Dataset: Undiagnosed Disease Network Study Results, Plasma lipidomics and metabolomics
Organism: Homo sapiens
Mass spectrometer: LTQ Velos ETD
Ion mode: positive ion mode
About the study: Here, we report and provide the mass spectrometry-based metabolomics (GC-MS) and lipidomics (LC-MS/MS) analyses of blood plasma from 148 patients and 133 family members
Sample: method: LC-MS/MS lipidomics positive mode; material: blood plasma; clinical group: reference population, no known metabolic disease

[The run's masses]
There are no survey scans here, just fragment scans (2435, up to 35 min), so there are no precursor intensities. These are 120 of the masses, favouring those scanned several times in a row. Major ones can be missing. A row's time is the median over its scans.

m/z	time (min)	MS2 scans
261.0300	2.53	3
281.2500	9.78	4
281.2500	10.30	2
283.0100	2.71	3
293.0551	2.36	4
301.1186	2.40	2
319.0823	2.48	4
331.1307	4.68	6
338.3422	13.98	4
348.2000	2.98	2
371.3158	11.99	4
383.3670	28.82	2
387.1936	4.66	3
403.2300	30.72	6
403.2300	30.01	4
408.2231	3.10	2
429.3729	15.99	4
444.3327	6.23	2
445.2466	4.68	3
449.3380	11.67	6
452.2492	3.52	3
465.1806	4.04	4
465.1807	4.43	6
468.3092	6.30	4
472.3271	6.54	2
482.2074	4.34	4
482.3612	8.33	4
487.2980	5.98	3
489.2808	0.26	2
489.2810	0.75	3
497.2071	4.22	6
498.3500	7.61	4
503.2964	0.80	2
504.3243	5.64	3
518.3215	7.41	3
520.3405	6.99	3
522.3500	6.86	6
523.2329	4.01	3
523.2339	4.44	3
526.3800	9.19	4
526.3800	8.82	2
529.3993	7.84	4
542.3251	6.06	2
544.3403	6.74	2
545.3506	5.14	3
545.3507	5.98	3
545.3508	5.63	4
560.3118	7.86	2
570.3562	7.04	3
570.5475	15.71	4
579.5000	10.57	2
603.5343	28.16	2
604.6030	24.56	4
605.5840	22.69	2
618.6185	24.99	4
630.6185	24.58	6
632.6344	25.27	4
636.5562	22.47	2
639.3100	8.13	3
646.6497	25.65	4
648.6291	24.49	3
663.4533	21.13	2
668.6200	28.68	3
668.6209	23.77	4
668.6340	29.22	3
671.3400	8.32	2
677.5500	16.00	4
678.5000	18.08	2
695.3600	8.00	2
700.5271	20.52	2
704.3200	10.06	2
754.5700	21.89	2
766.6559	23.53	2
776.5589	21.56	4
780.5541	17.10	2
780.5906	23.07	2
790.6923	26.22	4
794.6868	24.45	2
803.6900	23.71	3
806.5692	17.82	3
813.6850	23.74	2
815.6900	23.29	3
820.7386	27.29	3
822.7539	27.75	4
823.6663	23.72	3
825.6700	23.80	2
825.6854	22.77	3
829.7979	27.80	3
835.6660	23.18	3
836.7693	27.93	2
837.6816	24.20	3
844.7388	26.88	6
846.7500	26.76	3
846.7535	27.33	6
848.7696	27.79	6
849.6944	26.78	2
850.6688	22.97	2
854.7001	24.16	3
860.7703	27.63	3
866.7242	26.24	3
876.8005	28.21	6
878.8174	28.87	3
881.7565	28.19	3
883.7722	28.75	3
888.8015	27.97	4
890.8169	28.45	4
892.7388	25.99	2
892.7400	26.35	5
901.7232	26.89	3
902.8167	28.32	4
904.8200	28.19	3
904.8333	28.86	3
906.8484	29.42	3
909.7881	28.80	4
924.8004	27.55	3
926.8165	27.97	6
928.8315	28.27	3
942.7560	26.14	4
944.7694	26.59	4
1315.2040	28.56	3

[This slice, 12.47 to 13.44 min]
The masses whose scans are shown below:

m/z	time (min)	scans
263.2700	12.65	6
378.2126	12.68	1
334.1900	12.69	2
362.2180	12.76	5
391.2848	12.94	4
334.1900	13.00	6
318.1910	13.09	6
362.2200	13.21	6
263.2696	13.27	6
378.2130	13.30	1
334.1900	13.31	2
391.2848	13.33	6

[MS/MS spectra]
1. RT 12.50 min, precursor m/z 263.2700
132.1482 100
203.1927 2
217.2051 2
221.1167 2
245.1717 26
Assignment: Tentative composition C14H35N2O2+. A better scan would help confirm this. Much of the strong signal is not assigned to this ion.

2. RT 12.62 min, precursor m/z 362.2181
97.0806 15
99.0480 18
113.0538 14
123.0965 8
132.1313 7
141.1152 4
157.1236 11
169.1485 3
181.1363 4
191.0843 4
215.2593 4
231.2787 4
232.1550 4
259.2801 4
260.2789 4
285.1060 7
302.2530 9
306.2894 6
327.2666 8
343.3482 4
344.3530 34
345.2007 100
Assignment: Tentative composition C17H32NO7+. A better scan would help confirm this.

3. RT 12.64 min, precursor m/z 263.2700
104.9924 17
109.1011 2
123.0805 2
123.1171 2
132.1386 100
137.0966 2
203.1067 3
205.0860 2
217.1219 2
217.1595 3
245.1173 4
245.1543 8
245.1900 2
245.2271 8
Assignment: Tentative composition C14H35N2O2+. (p = 0.74).
Peak assignments:
m/z 132.1386 C7H18NO+

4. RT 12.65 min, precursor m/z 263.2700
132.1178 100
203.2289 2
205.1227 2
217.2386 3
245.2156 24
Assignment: Tentative composition C14H35N2O2+. A better scan would help confirm this. Much of the strong signal is not assigned to this ion.

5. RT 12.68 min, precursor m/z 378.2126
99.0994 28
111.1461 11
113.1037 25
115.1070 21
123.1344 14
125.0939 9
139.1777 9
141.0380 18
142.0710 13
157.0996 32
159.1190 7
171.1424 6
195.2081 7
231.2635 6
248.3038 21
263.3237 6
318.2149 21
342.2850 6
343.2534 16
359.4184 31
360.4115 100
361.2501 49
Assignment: Tentative composition C17H32NO8+. A better scan would help confirm this.

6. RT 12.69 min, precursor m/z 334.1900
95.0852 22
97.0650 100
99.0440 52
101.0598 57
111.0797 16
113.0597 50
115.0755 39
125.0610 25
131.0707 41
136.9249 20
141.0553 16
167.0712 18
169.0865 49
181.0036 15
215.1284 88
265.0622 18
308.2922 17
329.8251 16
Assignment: By mass alone: 141.0553 C7H9O3+, 131.0707 C6H11O3+, 95.0852 C7H11+.

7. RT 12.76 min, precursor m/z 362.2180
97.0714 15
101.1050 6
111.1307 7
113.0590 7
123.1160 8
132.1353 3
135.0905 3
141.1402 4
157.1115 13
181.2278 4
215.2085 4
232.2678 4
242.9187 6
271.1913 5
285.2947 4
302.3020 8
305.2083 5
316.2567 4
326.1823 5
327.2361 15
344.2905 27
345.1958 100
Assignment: The ion is C17H32NO7+. A better scan would help confirm this.

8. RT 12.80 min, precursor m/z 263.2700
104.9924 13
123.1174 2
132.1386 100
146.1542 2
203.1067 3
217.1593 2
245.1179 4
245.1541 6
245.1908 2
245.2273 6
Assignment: Tentative composition C14H35N2O2+. (p = 0.74).
Peak assignments:
m/z 132.1386 C7H18NO+

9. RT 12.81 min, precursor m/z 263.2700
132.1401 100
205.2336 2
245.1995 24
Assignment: Tentative composition C14H35N2O2+. A better scan would help confirm this. Much of the strong signal is not assigned to this ion.

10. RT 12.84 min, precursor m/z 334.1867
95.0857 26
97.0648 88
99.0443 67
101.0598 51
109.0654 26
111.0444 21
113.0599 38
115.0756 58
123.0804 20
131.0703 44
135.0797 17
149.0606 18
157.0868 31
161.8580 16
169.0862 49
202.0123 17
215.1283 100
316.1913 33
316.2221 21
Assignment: Tentative composition C15H28NO7+. This spectrum alone may not be enough to confirm it. (p = 0.81).
Peak assignments:
m/z 215.1283 C11H19O4+
m/z 169.0862 C9H13O3+
m/z 157.0868 C8H13O3+
m/z 149.0606 C9H9O2+
m/z 135.0797 C9H11O+
m/z 131.0703 C6H11O3+
m/z 123.0804 C8H11O+
m/z 115.0756 C6H11O2+
m/z 113.0599 C6H9O2+
m/z 111.0444 C6H7O2+
m/z 109.0654 C7H9O+
m/z 101.0598 C5H9O2+
m/z 99.0443 C5H7O2+
m/z 97.0648 C6H9O+
m/z 95.0857 C7H11+

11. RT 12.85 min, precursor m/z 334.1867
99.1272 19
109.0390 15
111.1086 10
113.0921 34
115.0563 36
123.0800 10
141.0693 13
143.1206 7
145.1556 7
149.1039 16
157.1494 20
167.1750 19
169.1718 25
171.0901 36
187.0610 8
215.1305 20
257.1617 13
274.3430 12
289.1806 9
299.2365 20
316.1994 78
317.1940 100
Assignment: By mass alone: 141.0693 C11H9+, 109.0390 C5H5N2O+.

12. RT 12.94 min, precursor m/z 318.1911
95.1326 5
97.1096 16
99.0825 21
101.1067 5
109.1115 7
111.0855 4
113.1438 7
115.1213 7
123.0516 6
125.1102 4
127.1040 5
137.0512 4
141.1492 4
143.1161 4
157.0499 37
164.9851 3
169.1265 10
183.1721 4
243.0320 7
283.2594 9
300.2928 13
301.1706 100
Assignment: The ion is C15H28NO6+. A better scan would help confirm this. Much of the strong signal is not assigned to this ion.

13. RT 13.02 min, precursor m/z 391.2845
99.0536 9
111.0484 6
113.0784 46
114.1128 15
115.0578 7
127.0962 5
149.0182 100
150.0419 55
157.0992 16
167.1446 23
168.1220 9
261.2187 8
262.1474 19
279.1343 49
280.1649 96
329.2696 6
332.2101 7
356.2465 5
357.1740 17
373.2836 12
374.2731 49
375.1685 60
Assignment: Tentative composition C24H39O4+. Much of the strong signal is not assigned to this ion.

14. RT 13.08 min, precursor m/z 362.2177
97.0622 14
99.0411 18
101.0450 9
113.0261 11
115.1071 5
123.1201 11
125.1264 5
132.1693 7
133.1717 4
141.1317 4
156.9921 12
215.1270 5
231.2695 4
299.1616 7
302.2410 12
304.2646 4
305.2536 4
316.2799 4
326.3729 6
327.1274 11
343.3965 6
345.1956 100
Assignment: The ion is C17H32NO7+. A better scan would help confirm this.

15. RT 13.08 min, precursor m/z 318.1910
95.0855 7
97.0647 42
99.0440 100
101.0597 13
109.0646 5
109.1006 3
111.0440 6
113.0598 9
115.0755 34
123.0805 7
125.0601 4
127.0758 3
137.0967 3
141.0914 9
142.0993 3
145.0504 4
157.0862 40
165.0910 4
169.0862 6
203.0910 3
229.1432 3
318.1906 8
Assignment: Likely formula C15H24O6 ([M+NH4]+, ion C15H28NO6+). (p = 0.87).
Peak assignments:
m/z 318.1906 C15H28NO6+ (precursor)
m/z 169.0862 C9H13O3+
m/z 165.0910 C10H13O2+
m/z 157.0862 C8H13O3+
m/z 141.0914 C8H13O2+
m/z 125.0601 C7H9O2+
m/z 123.0805 C8H11O+
m/z 115.0755 C6H11O2+
m/z 113.0598 C6H9O2+
m/z 111.0440 C6H7O2+
m/z 109.0646 C7H9O+
m/z 101.0597 C5H9O2+
m/z 99.0440 C5H7O2+
m/z 97.0647 C6H9O+
m/z 95.0855 C7H11+
Possible structures for C15H24O6 [M+NH4]+ (probability):
CC=COC1C(C2COC(C)(C)O2)OC2OC(C)(C)OC21 (0.11)
something else (0.89)

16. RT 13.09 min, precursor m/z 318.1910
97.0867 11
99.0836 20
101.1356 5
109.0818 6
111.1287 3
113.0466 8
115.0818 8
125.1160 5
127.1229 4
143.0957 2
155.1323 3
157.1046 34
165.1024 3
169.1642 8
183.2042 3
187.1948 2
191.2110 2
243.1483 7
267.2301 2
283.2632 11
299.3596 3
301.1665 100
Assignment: Tentative composition C15H28NO6+. A better scan would help confirm this. (p = 0.69).
Peak assignments:
m/z 301.1665 C15H25O6+ loss of NH3

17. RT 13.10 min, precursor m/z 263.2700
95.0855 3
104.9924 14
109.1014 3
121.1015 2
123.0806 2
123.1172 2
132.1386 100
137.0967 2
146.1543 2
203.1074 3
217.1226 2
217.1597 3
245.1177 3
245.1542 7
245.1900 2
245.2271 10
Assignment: Tentative composition C14H35N2O2+. (p = 0.74).
Peak assignments:
m/z 132.1386 C7H18NO+

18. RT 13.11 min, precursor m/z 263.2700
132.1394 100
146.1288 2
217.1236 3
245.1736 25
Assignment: Tentative composition C14H35N2O2+. A better scan would help confirm this. (p = 0.73).
Peak assignments:
m/z 132.1394 C7H18NO+

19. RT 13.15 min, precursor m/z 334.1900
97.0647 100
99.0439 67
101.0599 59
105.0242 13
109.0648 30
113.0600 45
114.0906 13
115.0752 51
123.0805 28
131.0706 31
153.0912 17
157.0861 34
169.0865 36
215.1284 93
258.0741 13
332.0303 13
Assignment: By mass alone: 113.0600 C6H9O2+.

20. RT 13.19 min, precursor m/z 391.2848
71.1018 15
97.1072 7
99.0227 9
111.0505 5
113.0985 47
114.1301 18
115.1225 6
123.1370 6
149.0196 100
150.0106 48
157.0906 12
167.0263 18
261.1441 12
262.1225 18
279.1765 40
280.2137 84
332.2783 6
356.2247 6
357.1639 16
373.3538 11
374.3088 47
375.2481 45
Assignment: Tentative composition C24H39O4+. Much of the strong signal is not assigned to this ion.

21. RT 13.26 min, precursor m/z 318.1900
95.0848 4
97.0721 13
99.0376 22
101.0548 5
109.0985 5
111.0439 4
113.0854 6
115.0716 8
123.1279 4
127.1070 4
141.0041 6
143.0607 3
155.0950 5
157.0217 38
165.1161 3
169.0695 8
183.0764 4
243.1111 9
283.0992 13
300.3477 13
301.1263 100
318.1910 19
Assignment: The ion is C15H28NO6+. A better scan would help confirm this. Much of the strong signal is not assigned to this ion.

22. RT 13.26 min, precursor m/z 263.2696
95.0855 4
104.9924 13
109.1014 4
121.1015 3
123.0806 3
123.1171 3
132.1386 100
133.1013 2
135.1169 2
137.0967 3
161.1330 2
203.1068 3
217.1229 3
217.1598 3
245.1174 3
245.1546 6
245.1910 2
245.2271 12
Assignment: Tentative composition C14H35N2O2+. (p = 0.74).
Peak assignments:
m/z 132.1386 C7H18NO+

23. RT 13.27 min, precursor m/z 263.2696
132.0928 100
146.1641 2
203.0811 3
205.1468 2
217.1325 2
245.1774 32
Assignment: Tentative composition C14H35N2O2+. A better scan would help confirm this.

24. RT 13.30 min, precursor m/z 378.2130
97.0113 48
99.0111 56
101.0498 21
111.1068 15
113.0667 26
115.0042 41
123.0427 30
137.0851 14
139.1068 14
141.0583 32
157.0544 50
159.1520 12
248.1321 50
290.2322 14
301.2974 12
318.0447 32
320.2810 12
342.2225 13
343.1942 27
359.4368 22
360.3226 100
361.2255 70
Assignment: Tentative composition C17H32NO8+. A better scan would help confirm this.

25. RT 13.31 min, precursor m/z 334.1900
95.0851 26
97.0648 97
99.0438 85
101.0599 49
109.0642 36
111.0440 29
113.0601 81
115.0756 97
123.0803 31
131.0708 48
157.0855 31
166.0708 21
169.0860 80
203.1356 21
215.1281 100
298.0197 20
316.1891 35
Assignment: By mass alone: 131.0708 C6H11O3+, 113.0601 C6H9O2+, 95.0851 C7H11+.

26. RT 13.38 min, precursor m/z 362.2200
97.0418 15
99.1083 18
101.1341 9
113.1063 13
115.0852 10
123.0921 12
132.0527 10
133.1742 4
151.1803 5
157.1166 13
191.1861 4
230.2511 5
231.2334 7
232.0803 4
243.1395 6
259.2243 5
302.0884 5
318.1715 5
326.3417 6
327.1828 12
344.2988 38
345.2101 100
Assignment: Losses from the precursor: H2O + NH3 to 327.1828. By mass alone: 123.0921 C7H11N2+.

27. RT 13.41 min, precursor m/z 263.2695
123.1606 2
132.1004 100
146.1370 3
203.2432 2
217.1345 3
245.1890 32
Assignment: Tentative composition C14H35N2O2+. A better scan would help confirm this.

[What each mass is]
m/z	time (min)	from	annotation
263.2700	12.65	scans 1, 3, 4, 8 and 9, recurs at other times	tentatively C14H35N2O2+ (the spectrum may be mixed) (perhaps background, or a peak's tail)
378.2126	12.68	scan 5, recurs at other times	tentatively C17H32NO8+ (perhaps background, or a peak's tail)
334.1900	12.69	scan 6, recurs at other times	unknown (perhaps background, or a peak's tail)
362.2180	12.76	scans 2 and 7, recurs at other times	tentatively C17H32NO7+ (perhaps background, or a peak's tail)
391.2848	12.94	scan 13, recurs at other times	tentatively C24H39O4+ (the spectrum may be mixed) (perhaps background, or a peak's tail)
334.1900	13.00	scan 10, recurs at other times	tentatively C15H28NO7+ (perhaps background, or a peak's tail)
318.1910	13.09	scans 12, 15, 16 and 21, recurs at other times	probably C15H24O6 [M+NH4]+ (perhaps background, or a peak's tail)
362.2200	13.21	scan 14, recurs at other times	probably C17H32NO7+ (perhaps background, or a peak's tail)
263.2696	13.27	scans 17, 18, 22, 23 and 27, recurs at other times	tentatively C14H35N2O2+ (perhaps background, or a peak's tail)
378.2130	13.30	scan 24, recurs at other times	tentatively C17H32NO8+ (perhaps background, or a peak's tail)
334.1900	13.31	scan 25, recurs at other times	unknown (perhaps background, or a peak's tail)
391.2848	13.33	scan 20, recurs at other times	tentatively C24H39O4+ (the spectrum may be mixed) (perhaps background, or a peak's tail)